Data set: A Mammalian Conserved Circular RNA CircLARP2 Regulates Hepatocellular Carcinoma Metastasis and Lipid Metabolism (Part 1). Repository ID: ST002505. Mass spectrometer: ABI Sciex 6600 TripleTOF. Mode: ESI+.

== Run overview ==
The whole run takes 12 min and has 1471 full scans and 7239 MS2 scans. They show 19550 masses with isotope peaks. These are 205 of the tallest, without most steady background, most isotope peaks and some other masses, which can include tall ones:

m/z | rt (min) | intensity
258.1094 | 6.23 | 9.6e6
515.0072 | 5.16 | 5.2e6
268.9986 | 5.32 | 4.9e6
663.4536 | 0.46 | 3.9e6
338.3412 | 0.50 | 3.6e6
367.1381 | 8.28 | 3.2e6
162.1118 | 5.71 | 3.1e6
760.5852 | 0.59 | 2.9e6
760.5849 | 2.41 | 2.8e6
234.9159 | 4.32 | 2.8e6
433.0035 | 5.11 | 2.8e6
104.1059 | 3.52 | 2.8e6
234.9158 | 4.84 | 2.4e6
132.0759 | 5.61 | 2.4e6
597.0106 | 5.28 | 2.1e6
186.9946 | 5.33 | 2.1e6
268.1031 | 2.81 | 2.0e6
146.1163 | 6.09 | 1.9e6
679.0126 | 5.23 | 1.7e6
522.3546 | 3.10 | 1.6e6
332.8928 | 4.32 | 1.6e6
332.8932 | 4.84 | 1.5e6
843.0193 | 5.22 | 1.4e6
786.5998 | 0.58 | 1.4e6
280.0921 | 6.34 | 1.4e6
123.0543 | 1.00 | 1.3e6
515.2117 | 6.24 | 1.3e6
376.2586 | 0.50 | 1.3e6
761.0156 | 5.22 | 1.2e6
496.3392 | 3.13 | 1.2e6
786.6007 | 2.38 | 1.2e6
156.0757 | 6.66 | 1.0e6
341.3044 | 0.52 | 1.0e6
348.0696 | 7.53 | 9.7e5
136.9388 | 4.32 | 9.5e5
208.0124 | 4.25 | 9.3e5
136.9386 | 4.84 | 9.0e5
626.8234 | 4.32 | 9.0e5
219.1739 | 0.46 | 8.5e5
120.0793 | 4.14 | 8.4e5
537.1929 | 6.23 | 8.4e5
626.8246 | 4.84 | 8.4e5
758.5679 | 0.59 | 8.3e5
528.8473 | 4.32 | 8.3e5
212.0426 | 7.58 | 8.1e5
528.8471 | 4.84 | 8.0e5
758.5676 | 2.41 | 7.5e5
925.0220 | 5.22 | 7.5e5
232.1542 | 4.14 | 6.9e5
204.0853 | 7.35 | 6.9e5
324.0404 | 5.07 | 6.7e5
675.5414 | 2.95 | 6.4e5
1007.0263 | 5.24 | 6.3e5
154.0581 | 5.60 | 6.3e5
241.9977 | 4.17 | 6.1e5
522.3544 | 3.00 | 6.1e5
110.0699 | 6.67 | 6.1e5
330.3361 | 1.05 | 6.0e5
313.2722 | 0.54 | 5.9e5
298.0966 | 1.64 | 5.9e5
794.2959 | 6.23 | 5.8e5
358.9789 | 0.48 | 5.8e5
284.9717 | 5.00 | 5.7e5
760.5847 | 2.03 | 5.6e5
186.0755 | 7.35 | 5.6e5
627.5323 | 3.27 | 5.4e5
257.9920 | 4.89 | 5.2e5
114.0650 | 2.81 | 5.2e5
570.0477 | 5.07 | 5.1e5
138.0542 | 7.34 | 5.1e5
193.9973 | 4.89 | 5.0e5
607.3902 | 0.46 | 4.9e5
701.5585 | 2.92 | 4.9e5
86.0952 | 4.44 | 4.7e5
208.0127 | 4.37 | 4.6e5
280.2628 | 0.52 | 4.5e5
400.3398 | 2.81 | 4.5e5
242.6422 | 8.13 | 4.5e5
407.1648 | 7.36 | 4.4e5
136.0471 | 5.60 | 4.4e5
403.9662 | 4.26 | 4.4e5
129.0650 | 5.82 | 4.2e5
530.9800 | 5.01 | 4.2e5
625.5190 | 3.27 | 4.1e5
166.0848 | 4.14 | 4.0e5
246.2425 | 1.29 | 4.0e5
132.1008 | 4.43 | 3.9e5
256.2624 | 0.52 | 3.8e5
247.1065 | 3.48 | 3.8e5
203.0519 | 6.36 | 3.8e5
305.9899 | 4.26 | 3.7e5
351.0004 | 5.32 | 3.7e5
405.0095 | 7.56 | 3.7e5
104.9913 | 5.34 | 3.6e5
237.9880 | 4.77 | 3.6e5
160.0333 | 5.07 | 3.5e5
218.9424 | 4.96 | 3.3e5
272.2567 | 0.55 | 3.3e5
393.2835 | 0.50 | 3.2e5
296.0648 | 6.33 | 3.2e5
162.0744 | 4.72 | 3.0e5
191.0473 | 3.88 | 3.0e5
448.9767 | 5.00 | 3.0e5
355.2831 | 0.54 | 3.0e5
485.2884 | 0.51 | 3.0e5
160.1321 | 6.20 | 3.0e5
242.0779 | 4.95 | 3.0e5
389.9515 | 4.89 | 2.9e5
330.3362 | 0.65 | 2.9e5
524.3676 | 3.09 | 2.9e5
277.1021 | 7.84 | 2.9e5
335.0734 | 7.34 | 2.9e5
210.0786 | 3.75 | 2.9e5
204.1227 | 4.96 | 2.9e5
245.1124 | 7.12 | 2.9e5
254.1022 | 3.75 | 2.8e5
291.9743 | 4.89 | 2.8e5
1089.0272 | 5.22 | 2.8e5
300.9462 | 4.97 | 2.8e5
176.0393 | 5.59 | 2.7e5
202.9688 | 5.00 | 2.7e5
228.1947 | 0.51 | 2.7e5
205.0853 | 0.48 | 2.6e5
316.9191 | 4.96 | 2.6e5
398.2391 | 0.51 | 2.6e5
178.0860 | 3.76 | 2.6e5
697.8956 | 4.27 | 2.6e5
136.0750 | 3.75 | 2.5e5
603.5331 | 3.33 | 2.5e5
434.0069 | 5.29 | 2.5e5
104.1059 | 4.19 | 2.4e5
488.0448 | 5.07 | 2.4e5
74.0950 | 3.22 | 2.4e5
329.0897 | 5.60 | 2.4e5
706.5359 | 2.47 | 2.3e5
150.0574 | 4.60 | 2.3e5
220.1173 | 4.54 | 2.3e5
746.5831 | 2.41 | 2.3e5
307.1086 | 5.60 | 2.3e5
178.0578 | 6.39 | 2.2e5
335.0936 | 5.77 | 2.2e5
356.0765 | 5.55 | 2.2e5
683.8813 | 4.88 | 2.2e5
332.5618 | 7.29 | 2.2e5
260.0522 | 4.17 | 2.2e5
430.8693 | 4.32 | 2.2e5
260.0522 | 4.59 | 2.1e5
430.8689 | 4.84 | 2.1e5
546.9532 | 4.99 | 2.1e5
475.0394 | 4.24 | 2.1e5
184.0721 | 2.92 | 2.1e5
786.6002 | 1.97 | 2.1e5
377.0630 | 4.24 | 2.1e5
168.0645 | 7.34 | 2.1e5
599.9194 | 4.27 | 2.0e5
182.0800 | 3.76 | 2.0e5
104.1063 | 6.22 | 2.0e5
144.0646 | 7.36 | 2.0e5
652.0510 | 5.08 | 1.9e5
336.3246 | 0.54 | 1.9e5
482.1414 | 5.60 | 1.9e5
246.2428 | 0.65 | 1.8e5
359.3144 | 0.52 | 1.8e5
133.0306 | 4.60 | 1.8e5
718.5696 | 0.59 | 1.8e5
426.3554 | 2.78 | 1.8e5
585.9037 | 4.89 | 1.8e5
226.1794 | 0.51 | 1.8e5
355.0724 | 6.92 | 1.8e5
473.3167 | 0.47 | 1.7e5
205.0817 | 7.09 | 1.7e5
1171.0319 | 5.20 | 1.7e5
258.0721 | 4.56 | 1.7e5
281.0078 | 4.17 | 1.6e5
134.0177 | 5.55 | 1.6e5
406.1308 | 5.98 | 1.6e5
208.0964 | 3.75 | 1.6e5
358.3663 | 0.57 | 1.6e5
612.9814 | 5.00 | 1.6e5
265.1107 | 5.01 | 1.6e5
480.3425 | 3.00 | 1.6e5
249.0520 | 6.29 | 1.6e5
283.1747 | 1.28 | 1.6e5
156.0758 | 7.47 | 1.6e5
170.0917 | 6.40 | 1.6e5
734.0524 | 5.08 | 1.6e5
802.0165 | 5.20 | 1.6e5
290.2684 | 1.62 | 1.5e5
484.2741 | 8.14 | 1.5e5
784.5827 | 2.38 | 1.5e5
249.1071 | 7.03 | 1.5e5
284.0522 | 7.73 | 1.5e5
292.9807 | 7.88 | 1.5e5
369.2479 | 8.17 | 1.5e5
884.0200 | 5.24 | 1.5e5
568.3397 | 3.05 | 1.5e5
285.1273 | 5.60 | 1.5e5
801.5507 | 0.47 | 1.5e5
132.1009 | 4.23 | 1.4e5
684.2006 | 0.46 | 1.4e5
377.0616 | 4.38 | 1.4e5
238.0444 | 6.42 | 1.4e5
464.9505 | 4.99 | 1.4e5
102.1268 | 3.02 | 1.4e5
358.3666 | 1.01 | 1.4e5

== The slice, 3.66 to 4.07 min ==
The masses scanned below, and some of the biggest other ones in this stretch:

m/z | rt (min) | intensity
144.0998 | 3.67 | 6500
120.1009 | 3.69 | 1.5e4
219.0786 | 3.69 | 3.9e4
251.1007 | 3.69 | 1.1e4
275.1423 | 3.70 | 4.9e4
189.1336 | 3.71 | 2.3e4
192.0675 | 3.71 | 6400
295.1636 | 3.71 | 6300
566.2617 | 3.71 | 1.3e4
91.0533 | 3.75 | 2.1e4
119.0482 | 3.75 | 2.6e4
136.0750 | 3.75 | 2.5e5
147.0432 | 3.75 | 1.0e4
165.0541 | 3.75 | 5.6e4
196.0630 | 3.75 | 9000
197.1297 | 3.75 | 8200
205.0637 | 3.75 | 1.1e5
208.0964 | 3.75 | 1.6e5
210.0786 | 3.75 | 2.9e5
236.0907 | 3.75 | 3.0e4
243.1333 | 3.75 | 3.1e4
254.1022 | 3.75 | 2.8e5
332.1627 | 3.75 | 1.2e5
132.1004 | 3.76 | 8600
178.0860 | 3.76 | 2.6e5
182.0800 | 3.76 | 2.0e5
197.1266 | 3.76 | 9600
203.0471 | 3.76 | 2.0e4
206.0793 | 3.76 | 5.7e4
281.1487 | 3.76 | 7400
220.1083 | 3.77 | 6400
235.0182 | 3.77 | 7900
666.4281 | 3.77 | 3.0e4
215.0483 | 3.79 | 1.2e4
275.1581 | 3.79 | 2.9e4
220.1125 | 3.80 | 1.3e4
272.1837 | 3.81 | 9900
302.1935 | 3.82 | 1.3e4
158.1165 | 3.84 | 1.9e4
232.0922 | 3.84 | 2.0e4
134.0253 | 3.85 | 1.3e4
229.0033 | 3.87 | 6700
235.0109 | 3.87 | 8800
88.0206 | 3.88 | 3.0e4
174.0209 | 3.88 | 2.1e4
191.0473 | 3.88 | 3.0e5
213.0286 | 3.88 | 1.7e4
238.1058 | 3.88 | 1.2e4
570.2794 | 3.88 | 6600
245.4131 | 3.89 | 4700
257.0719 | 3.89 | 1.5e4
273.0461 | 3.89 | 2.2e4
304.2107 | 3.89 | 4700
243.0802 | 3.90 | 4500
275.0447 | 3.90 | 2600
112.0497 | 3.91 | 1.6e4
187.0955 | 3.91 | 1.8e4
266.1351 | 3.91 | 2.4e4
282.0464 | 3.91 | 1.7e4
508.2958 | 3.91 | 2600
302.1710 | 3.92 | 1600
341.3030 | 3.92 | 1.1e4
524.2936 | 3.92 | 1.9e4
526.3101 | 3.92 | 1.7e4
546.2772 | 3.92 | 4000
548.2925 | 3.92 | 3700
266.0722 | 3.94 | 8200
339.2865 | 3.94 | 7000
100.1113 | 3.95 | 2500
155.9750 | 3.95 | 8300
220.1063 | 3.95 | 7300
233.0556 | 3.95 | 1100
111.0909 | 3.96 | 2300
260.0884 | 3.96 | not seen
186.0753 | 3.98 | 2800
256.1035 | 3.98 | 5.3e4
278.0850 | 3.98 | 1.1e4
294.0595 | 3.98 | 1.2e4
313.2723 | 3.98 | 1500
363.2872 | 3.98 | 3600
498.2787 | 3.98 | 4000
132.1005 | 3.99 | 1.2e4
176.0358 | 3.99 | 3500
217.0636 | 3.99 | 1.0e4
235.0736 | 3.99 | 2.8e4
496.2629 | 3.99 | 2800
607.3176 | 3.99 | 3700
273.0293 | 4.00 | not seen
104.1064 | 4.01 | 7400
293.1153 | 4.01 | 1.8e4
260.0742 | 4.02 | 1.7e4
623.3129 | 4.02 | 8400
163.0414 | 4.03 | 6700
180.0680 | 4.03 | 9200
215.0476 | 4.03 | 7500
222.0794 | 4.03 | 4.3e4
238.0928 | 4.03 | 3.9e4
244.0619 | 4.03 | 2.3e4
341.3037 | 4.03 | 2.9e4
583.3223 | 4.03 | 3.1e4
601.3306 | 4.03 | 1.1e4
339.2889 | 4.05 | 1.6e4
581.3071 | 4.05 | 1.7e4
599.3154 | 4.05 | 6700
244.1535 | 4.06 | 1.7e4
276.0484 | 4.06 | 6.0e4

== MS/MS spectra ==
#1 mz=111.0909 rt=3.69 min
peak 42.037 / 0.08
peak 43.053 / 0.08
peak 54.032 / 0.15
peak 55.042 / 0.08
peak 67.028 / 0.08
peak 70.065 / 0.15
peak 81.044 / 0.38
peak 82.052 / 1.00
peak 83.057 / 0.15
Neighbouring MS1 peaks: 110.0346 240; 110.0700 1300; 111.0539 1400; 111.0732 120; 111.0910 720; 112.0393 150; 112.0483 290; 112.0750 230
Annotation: Ion formula C6H11N2+; adduct and structure open.
Fragment ions:
- 67.028: C3H3N2+ (C3H8 lost)
- 70.065: C4H8N+ (C2H3N lost)
- 81.044: C4H5N2+ (C2H6 lost)

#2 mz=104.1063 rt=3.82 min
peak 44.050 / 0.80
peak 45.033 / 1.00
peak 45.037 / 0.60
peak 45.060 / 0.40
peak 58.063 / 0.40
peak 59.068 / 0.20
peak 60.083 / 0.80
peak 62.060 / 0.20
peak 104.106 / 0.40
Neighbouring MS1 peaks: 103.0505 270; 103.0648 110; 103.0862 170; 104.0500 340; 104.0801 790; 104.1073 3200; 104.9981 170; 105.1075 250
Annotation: Losses from the precursor: C3H6 to 62.060, C2H6O to 58.063, C3H9N to 45.033. Low-mass fragments fit 62.060 C2H8NO+, 45.033 C2H5O+, 44.050 C2H6N+.

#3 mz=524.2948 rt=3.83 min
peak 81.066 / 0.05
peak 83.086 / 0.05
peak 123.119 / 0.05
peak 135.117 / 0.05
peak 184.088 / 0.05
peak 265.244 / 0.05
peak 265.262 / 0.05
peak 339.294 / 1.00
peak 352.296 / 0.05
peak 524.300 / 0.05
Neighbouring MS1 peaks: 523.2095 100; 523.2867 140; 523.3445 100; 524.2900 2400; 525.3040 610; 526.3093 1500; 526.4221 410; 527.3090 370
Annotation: Ion formula C24H47NO9P+; adduct and structure open. A better scan would help confirm this.

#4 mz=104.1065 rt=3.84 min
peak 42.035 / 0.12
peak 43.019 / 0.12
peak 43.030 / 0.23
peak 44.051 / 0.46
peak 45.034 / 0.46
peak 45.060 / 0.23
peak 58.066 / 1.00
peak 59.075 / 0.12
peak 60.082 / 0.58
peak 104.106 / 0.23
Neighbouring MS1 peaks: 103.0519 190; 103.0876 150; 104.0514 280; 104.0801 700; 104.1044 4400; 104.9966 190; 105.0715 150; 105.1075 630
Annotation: Level 2: Choline | C5H14NO | [M]+ | C[N+](C)(C)CCO Regioisomers cannot be ruled out by MS2. Compound class: Organic nitrogen compounds > Organonitrogen compounds.
Fragment ions:
- 45.034: C2H5O+ (C3H9N lost)
- 58.066: C3H8N+ dimethyliminium
- 60.082: C3H10N+ protonated trimethylamine
- 104.106: C5H14NO+ (precursor)

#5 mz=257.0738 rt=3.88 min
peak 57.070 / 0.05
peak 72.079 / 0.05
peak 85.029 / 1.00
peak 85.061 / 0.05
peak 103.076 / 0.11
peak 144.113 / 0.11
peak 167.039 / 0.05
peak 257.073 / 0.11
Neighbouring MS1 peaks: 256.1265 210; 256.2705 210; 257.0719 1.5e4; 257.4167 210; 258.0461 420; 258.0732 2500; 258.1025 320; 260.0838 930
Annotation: Low-mass fragments fit 103.076 C5H11O2+, 85.029 C4H5O2+, 57.070 C4H9+.

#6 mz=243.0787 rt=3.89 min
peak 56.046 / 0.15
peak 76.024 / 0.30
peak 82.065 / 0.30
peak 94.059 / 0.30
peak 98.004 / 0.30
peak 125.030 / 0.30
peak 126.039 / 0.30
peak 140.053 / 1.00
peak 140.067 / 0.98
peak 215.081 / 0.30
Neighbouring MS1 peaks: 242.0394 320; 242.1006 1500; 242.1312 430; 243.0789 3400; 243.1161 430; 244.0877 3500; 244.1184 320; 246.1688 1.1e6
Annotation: Unassigned.

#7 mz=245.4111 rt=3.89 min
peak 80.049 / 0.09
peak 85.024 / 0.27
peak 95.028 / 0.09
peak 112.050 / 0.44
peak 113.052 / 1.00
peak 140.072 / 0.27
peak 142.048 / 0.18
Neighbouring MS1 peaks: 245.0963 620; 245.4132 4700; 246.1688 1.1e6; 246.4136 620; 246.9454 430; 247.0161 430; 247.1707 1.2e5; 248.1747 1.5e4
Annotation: Unassigned.

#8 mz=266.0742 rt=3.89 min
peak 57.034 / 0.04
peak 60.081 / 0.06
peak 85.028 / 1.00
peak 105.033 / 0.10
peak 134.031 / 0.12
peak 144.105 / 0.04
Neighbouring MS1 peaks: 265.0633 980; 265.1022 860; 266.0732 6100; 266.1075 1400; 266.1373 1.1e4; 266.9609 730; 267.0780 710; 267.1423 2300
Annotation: Low-mass fragments fit 60.081 C3H10N+. Ranked ion formulas (unconfirmed): C9H13N3NaO5+ 0.10. The spectrum may be mixed.

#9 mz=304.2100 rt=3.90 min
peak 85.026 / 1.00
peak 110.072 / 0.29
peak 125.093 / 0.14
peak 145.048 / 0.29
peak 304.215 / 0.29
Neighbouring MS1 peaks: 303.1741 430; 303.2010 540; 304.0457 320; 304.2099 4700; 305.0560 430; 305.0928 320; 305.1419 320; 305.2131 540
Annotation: Ion formula C15H30NO5+; adduct and structure open. A better scan would help confirm this. Much of the strong signal is not assigned to this ion.

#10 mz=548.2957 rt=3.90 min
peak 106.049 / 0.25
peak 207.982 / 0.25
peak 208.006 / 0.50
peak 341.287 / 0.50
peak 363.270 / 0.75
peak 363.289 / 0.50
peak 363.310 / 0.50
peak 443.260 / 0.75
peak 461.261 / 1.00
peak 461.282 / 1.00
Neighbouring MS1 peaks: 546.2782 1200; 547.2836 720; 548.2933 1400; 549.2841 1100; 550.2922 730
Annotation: Best ion formula, uncertain: C24H48NNaO9P+. Class: Glycerophospholipids. A better scan would help confirm this.
Fragment ions:
- 106.049: C3H8NO3+
- 363.310: C20H43O5+
- 461.261: C21H43NaO7P+ (C3H5NO2 lost)

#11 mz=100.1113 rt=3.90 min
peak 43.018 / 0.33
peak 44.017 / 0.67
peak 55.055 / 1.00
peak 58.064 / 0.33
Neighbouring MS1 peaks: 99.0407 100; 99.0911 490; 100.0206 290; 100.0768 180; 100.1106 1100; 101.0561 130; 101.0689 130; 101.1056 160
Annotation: C6H14N+; most likely C6H13N as [M+H]+. No structure assigned.
Fragment ions:
- 55.055: C4H7+ (C2H7N lost)
- 58.064: C3H8N+ (C3H6 lost)

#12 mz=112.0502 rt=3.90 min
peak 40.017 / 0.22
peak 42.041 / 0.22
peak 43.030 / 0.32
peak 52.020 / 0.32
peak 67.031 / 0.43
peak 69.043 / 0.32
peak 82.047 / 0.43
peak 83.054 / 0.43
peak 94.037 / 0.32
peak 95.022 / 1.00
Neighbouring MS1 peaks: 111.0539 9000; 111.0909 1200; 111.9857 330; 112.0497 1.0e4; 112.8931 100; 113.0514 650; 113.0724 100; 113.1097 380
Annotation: Low-mass fragments fit 40.017 C2H2N+.

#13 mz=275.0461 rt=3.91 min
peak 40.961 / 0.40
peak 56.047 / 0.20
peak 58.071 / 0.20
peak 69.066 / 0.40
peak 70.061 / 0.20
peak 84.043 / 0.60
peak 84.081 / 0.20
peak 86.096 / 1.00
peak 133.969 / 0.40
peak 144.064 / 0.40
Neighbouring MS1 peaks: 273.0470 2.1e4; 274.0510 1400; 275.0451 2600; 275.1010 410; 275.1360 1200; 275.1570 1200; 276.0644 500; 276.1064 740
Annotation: Low-mass fragments fit 84.081 C5H10N+. The spectrum may be mixed.

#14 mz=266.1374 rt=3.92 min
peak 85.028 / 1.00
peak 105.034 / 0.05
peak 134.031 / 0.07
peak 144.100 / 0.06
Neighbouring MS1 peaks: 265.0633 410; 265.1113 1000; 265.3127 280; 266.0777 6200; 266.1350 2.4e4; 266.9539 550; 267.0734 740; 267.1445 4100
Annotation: Ion formula C14H20NO4+; adduct and structure open.
Fragment ions:
- 85.028: C4H5O2+
- 105.034: C7H5O+

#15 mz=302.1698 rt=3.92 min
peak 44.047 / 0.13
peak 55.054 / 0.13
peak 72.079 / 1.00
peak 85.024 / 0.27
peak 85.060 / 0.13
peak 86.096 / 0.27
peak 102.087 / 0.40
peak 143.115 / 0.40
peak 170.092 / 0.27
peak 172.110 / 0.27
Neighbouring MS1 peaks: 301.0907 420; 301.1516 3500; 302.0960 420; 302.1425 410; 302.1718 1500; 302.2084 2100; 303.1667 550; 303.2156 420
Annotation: Low-mass fragments fit 86.096 C5H12N+, 55.054 C4H7+. The spectrum may be mixed.

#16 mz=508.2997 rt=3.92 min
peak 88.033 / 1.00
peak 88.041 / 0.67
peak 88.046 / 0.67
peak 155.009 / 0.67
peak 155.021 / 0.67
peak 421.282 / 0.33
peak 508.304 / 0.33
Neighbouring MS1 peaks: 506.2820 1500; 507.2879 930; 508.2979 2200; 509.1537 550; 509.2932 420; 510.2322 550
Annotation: Best ion formula, uncertain: C24H47NO8P+. This ion alone may not settle the call. Much of the strong signal is not assigned to this ion.

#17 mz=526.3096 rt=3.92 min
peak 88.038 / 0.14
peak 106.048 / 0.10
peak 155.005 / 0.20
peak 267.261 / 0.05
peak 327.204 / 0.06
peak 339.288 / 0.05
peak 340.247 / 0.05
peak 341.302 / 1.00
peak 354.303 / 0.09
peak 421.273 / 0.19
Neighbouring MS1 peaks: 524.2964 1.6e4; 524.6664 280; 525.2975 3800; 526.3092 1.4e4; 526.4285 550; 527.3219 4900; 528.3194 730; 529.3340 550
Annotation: A weak lead: LPS 18:0, C24H48NO9P, [M+H]+.
Fragment ions:
- 88.038: C3H6NO2+
- 339.288: C21H39O3+
- 340.247: C19H34NO4+
- 341.302: C21H41O3+
- 421.273: C21H42O6P+

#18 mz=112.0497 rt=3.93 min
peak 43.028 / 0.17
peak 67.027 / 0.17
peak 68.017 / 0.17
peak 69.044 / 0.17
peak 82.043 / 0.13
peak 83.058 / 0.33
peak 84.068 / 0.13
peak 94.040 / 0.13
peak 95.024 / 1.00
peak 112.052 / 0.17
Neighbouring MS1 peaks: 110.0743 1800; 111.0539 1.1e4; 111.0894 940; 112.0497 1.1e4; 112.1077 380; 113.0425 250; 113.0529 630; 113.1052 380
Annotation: [M+H]+ of C4H5N3O; best candidate, uncertain: Cytosine, N=c1ccnc(O)[nH]1. Class: Diazines. A better scan would help confirm this.
Possible structures for C4H5N3O [M+H]+ (probability):
- Cytosine, N=c1ccnc(O)[nH]1, p=0.54
- not listed, p=0.46
Fragment ions:
- 69.044: C3H5N2+ (HNCO lost)
- 94.040: C4H4N3+ (H2O lost)
- 95.024: C4H3N2O+ (NH3 lost)
- 112.052: C4H6N3O+ (precursor)

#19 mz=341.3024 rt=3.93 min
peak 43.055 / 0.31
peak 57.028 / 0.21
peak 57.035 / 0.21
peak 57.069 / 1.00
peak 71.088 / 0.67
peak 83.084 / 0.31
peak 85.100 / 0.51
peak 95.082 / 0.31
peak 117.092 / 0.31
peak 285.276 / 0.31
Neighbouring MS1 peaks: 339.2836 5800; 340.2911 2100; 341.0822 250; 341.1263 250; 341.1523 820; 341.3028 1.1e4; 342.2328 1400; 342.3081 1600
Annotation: Comes out with scan 17, whose fragments include this mass, so it may be a piece formed before the scan. From this scan alone: Ion formula C21H41O3+; adduct and structure open. A better scan would help confirm this.

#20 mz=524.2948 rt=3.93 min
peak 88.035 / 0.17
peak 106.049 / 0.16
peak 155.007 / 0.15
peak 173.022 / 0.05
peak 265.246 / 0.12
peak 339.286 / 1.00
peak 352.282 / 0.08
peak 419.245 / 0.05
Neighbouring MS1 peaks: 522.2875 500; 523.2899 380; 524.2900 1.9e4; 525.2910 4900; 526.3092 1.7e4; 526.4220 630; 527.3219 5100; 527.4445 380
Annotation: Ion formula C24H47NO9P+; adduct and structure open. A better scan would help confirm this.

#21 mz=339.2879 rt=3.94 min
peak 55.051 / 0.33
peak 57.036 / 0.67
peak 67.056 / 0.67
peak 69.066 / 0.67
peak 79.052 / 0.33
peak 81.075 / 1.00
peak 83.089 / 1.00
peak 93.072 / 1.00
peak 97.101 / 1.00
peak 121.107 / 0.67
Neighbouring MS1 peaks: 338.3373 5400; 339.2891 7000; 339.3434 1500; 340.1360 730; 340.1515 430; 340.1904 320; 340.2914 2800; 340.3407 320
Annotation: C21H39O3+; most likely C21H38O3 as [M+H]+. No structure assigned. Much of the strong signal is not assigned to this ion.

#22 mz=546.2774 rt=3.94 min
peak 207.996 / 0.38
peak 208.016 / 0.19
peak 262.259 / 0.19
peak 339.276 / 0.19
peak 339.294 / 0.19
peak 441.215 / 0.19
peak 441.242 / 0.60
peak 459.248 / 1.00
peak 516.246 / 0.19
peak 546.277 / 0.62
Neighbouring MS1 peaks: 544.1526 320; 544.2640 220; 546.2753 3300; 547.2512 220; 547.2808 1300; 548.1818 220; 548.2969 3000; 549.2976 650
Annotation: Likely the lipid LPS 18:1 (C24H46NO9P, [M+Na]+).

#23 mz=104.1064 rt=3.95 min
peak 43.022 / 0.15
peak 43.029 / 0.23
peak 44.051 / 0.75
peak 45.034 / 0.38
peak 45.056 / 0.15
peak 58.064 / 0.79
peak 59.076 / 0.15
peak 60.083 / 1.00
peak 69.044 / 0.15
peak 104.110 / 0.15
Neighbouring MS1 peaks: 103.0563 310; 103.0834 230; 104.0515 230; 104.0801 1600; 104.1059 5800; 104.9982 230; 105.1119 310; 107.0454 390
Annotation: Best ion formula, uncertain: C5H14NO+. Possibly formed in the source. Much of the strong signal is not assigned to this ion.

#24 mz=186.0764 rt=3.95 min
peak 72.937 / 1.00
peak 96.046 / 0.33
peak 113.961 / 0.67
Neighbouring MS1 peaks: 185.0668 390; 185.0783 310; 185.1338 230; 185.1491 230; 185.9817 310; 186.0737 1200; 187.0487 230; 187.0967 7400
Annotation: Best ion formula, uncertain: C8H12NO4+. A better scan would help confirm this. Much of the strong signal is not assigned to this ion.

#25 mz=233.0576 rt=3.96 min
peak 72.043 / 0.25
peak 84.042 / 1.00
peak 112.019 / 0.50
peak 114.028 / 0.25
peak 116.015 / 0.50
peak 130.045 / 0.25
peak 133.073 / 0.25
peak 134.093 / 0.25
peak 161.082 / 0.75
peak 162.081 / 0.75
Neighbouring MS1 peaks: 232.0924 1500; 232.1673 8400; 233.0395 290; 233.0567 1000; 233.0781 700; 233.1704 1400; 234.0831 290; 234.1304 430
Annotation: Ion formula C8H13N2O4S+; adduct and structure open. A better scan would help confirm this. The spectrum may be mixed.

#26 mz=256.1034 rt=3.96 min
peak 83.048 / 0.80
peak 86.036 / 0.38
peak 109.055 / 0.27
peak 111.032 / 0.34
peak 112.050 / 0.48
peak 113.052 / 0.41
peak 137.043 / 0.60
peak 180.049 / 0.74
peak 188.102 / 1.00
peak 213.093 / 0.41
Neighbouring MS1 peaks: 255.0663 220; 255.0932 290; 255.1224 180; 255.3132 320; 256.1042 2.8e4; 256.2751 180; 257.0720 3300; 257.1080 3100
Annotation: Unknown.

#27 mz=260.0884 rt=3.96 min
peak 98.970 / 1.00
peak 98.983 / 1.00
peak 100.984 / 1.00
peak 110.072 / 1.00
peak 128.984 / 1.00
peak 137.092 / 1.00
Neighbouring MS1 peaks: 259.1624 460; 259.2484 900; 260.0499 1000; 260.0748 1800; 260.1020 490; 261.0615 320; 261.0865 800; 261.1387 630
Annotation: Best ion formula, uncertain: C12H15NNaO4+. This ion alone may not settle the call.

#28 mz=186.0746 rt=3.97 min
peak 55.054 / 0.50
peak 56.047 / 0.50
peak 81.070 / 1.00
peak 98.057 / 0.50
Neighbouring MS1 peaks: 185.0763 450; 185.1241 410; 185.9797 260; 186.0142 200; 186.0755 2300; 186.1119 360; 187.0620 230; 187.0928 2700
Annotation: Ion formula C8H12NO4+; adduct and structure open. A better scan would help confirm this.
Possible structures (probability):
- N-acetylglucosamine, CC(=O)NC1C(O)OC(CO)C(O)C1O as [M+H-2H2O]+, p=0.22
- CC(=O)NC1C2OCC(O2)C(O)C1O as [M+H-H2O]+, p=0.14
- N-Acetyl-D-Mannosamine, CC(=O)NC(C=O)C(O)C(O)C(O)CO as [M+H-2H2O]+, p=0.10
- CC(=O)NC1=CC(O)C(CO)OC1O as [M+H-H2O]+, p=0.03
- not listed, p=0.51
Fragment ions:
- 55.054: C4H7+
- 81.070: C6H9+

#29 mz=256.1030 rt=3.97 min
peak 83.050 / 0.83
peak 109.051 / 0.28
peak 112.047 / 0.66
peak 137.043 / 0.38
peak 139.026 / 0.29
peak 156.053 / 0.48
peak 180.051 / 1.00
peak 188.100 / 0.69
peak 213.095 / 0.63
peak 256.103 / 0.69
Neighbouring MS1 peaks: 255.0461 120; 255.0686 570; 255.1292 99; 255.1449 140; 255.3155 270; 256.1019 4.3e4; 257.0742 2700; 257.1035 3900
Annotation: Best ion formula, uncertain: C9H14N5O4+. This ion alone may not settle the call.
Fragment ions:
- 83.050: C5H7O+
- 109.051: C4H5N4+
- 139.026: C4H3N4O2+
- 180.051: C6H6N5O2+ (C3H8O2 lost)
- 256.103: C9H14N5O4+ (precursor)

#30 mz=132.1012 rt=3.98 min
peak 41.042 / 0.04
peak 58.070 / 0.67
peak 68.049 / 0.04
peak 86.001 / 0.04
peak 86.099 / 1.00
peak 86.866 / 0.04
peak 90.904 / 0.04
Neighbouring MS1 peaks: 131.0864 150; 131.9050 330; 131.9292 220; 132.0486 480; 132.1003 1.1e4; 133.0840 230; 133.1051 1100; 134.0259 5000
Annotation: Best ion formula, uncertain: C6H14NO2+. A better scan would help confirm this.

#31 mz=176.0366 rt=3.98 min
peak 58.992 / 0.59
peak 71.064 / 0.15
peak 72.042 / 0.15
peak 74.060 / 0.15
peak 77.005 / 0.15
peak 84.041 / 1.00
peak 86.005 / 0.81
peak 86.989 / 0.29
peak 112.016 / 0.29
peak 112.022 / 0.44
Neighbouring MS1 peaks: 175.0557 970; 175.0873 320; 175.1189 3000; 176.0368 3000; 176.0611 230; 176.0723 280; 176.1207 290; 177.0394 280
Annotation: Ion formula C6H10NO3S+; adduct and structure open. A better scan would help confirm this. Much of the strong signal is not assigned to this ion.

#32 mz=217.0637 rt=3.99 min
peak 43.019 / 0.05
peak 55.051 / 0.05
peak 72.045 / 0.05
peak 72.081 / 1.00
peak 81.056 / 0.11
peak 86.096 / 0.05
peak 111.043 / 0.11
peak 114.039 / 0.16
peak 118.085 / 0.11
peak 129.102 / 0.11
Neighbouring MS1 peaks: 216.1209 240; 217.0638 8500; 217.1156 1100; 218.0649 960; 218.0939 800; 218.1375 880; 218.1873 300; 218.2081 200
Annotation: Best ion formula, uncertain: C8H13N2O3S+. This ion alone may not settle the call.
Fragment ions:
- 72.045: C3H6NO+
- 72.081: C4H10N+
- 86.096: C5H12N+
- 118.085: C5H12NO2+ (C3HNOS lost)
- 129.102: C6H13N2O+ (C2O2S lost)

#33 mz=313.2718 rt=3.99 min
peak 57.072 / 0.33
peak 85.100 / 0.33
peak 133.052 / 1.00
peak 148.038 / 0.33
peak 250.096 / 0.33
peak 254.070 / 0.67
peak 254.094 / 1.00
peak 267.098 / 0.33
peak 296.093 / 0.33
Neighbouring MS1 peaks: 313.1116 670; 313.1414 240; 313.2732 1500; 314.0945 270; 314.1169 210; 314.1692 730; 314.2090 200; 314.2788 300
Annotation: Best ion formula, uncertain: C19H37O3+. A better scan would help confirm this. Much of the strong signal is not assigned to this ion. The spectrum may be mixed.

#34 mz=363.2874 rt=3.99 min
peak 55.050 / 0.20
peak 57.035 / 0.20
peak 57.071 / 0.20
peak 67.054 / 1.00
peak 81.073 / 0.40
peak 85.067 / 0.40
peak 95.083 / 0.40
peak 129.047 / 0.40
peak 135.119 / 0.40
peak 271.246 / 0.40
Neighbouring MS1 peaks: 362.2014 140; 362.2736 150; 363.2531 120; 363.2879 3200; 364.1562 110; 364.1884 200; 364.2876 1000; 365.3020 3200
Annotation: Best ion formula, uncertain: C21H40NaO3+. This ion alone may not settle the call. Much of the strong signal is not assigned to this ion.

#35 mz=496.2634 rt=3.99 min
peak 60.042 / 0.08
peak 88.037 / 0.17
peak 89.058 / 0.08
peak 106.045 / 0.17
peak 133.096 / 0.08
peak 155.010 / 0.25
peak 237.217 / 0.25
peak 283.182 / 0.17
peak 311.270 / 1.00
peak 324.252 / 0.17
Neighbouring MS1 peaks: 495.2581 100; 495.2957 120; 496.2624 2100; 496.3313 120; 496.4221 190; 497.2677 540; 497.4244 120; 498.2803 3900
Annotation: Best ion formula, uncertain: C22H43NO9P+. A better scan would help confirm this.

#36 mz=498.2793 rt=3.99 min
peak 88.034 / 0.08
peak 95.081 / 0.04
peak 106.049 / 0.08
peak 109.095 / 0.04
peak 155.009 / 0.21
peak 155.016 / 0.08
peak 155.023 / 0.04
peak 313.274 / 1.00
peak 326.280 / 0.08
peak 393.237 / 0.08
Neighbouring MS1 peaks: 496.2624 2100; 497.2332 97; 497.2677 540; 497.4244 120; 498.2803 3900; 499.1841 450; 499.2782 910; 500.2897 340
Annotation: Ion formula C22H45NO9P+; adduct and structure open. Class: Glycerophospholipids.
Fragment ions:
- 106.049: C3H8NO3+
- 313.274: C19H37O3+
- 393.237: C19H38O6P+

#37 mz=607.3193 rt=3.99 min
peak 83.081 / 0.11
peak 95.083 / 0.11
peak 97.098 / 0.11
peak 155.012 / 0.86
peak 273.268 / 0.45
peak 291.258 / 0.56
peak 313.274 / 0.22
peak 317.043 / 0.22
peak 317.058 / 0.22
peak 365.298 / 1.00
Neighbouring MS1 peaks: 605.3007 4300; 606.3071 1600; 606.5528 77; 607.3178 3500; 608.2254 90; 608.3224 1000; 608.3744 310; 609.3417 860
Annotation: Level 4: C31H39FN8O4 | [M+H]+.

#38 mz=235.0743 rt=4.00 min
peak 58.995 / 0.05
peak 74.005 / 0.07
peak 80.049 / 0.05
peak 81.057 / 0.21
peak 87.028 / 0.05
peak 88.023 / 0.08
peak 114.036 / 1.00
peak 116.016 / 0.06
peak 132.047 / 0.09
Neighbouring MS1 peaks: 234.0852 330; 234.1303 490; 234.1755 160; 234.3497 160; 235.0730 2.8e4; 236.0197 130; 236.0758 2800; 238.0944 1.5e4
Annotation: C8H15N2O4S+; most likely C8H14N2O4S as [M+H]+. No structure assigned. Class: Carboxylic acids and derivatives.
Fragment ions:
- 58.995: C2H3S+
- 74.005: C2H4NS+
- 80.049: C5H6N+
- 114.036: C5H8NS+
- 116.016: C4H6NOS+
- 132.047: C5H10NOS+

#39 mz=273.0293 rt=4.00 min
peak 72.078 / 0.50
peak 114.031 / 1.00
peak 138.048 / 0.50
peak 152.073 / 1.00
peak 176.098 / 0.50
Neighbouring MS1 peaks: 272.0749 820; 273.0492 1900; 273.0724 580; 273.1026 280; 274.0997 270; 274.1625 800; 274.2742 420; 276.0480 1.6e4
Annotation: C8H14KN2O4S+; most likely C8H14N2O4S as [M+K]+. No structure assigned. Class: Carboxylic acids and derivatives. This ion alone may not settle the call.
Fragment ions:
- 114.031: C3H9KNO+
- 152.073: C5H14NO2S+

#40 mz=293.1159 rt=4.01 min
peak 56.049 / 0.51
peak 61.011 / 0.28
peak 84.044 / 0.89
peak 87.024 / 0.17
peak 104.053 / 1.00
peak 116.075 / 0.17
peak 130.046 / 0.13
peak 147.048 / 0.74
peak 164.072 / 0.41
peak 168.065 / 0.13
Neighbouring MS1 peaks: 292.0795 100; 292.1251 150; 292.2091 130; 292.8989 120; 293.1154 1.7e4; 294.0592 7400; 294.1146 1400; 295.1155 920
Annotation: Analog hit: gamma-Glutamylmethionine | CSCCC(N=C(O)CCC(N)C(=O)O)C(=O)O | [M+H]+ | delta +14.0157 | +CH2. (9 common, 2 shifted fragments) So [M+H]+ of C11H20N2O5S. Probably one more CH2 (methylated form or homolog); the site is not known. The formula is firmer than the structure.
Fragment ions:
- 56.049: C3H6N+
- 61.011: C2H5S+
- 84.044: C4H6NO+
- 104.053: C4H10NS+
- 147.048: C6H11O2S+
- 164.072: C6H14NO2S+
- 168.065: C8H10NO3+

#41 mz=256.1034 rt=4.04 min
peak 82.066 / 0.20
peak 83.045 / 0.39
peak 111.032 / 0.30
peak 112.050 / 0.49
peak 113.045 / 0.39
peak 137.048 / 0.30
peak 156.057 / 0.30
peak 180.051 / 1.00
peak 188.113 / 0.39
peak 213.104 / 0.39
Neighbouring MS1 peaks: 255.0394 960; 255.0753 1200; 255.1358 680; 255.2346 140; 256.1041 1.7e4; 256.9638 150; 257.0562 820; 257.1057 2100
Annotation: Ion formula C9H14N5O4+; adduct and structure open. This ion alone may not settle the call.
Fragment ions:
- 82.066: C5H8N+
- 112.050: C4H6N3O+
- 180.051: C6H6N5O2+ (C3H8O2 lost)

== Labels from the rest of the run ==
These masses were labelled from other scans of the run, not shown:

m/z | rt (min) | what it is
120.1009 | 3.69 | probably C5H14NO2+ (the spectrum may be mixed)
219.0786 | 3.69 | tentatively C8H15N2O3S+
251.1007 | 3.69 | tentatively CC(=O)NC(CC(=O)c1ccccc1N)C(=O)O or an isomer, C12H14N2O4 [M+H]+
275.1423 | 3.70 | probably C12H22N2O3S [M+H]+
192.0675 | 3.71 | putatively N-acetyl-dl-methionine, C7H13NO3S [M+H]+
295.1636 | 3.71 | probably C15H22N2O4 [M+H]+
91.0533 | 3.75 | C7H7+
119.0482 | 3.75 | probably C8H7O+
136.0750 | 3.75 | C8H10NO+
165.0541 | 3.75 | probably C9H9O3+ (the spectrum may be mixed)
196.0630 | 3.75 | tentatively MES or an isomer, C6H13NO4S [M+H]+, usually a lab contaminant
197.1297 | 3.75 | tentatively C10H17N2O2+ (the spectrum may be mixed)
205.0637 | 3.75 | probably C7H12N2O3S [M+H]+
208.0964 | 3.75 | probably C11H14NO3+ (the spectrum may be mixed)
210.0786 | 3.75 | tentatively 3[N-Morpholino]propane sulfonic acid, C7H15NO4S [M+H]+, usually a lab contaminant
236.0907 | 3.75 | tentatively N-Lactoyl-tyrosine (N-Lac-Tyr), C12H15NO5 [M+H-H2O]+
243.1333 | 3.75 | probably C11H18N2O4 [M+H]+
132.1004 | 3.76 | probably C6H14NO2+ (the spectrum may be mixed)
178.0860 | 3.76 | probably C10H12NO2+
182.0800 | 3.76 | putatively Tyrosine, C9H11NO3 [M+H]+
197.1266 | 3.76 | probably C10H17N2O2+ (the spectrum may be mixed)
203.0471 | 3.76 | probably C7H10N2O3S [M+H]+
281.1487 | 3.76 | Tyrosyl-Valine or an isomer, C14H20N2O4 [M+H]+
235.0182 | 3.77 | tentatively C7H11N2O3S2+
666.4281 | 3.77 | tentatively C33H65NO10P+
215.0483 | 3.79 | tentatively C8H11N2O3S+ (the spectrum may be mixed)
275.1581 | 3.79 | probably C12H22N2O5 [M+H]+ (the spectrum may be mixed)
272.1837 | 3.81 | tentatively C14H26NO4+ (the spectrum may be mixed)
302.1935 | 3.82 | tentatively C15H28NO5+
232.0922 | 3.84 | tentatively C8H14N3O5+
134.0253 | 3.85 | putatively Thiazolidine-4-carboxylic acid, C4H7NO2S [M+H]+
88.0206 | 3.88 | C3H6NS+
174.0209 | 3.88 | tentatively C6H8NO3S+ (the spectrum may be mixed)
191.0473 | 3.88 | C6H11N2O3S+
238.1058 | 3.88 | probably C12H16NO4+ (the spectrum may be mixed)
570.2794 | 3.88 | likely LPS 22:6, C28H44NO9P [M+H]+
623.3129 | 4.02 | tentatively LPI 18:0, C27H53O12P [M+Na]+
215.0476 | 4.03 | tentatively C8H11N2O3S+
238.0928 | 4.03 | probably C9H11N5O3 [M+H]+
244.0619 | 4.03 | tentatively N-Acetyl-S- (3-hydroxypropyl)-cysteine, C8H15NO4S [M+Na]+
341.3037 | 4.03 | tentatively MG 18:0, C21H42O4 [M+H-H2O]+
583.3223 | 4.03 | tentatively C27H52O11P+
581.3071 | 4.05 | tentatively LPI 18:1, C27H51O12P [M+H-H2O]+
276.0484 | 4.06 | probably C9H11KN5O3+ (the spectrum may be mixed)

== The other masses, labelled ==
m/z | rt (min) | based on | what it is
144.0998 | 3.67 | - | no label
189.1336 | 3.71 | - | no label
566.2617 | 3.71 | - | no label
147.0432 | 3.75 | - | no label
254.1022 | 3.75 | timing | probably [M+H]+ of the molecule that gives 236.0907 (tentatively N-Lactoyl-tyrosine (N-Lac-Tyr))
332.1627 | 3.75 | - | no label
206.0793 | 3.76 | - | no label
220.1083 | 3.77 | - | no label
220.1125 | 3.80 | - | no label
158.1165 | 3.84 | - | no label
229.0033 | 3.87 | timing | probably [M+K]+ of the molecule that gives 191.0473 (C6H10N2O3S)
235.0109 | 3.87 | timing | probably [M+2Na-H]+ of the molecule that gives 191.0473 (C6H10N2O3S)
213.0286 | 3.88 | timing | probably [M+Na]+ of the molecule that gives 191.0473 (C6H10N2O3S)
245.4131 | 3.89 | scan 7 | no label
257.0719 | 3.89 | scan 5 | no label
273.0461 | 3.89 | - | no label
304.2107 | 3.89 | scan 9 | probably C15H30NO5+ (the spectrum may be mixed)
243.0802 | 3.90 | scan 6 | no label
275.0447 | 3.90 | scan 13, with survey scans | probably an isotope peak of 273.0461
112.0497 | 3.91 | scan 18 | tentatively Cytosine, C4H5N3O [M+H]+
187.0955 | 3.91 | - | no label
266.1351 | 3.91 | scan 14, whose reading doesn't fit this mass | no label
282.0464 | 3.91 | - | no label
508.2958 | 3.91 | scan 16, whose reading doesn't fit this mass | no label
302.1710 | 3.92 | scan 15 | no label
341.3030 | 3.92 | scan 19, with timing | C21H41O3+, probably an in-source fragment of the molecule that gives 526.3101 (tentatively LPS 18:0)
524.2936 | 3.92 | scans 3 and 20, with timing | probably [M+H]+ of the molecule that gives 546.2772 (likely LPS 18:1)
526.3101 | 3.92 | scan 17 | tentatively LPS 18:0, C24H48NO9P [M+H]+
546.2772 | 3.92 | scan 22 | likely LPS 18:1, C24H46NO9P [M+Na]+
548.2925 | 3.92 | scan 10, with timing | probably [M+Na]+ of the molecule that gives 526.3101 (tentatively LPS 18:0)
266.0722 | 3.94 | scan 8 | no label
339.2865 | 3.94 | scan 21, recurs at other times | probably C21H38O3 [M+H]+ (the spectrum may be mixed) (perhaps background, or a peak's tail)
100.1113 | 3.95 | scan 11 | probably C6H13N [M+H]+
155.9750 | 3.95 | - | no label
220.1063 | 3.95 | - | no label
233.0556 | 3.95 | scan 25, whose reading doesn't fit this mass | no label
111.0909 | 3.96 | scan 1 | C6H11N2+
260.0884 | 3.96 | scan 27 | tentatively C12H15NNaO4+ (not in the survey scan, so doubtful)
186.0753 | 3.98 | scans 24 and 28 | tentatively C8H12NO4+ (the spectrum may be mixed)
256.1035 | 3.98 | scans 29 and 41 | tentatively C9H14N5O4+, which with 278.0850 and 294.0595 fits [M+H]+ of C9H13N5O4
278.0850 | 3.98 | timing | probably [M+Na]+ of the molecule that gives 256.1035 (tentatively C9H13N5O4)
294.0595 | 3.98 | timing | probably [M+K]+ of the molecule that gives 256.1035 (tentatively C9H13N5O4)
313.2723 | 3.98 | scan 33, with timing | C19H37O3+, probably an in-source fragment of the molecule that gives 498.2787 (C22H45NO9P+)
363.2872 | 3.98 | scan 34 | tentatively C21H40NaO3+ (the spectrum may be mixed)
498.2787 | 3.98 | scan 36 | C22H45NO9P+
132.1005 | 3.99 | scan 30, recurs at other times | tentatively C6H14NO2+ (perhaps background, or a peak's tail)
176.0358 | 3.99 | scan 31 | probably C6H10NO3S+ (the spectrum may be mixed)
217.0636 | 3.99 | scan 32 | tentatively C8H13N2O3S+
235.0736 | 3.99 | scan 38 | probably C8H14N2O4S [M+H]+
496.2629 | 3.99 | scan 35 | tentatively C22H43NO9P+
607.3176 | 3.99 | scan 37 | probably C31H39FN8O4 [M+H]+
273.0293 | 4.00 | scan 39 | probably C8H14N2O4S [M+K]+ (not in the survey scan, so doubtful)
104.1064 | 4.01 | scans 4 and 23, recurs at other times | putatively Choline, C5H14NO [M]+ (perhaps background, or a peak's tail)
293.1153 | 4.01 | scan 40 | probably C11H20N2O5S [M+H]+
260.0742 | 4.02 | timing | probably [M+Na]+ of the molecule that gives 238.0928 (C9H11N5O3)
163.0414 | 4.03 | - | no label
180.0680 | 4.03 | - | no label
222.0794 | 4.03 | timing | probably [M+H]+ of the molecule that gives 244.0619 (tentatively N-Acetyl-S- (3-hydroxypropyl)-cysteine)
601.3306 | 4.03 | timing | probably [M+H]+ of the molecule that gives 623.3129 (tentatively LPI 18:0)
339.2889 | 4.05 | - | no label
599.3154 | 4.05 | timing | probably [M+H]+ of the molecule that gives 581.3071 (tentatively LPI 18:1)
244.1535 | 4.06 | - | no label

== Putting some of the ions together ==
- At 3.75 min, 2 masses probably come from one molecule, tentatively N-Lactoyl-tyrosine (N-Lac-Tyr) (C12H15NO5): 236.0907 [M+H-H2O]+ and 254.1022 [M+H]+.
- At 3.88 min, 4 masses probably come from one molecule, C6H10N2O3S: 191.0473 [M+H]+, 213.0286 [M+Na]+, 229.0033 [M+K]+ and 235.0109 [M+2Na-H]+.
- At 3.92 min, 2 masses probably come from one molecule, likely LPS 18:1 (C24H46NO9P): 546.2772 [M+Na]+ and 524.2936 [M+H]+.
- At 3.92 min, 3 masses probably come from one molecule, tentatively LPS 18:0 (C24H48NO9P): 526.3101 [M+H]+, 548.2925 [M+Na]+ and 341.3030 fragment.
- At 3.98 min, 3 masses probably come from one molecule, C9H13N5O4: 256.1035 [M+H]+, 278.0850 [M+Na]+ and 294.0595 [M+K]+.
- At 4.02 min, 2 masses probably come from one molecule, tentatively LPI 18:0 (C27H53O12P): 623.3129 [M+Na]+ and 601.3306 [M+H]+.
- At 4.03 min, 2 masses probably come from one molecule, tentatively N-Acetyl-S- (3-hydroxypropyl)-cysteine (C8H15NO4S): 244.0619 [M+Na]+ and 222.0794 [M+H]+.
- At 4.03 min, 2 masses probably come from one molecule, C9H11N5O3: 238.0928 [M+H]+ and 260.0742 [M+Na]+.
- At 4.05 min, 2 masses probably come from one molecule, tentatively LPI 18:1 (C27H51O12P): 581.3071 [M+H-H2O]+ and 599.3154 [M+H]+.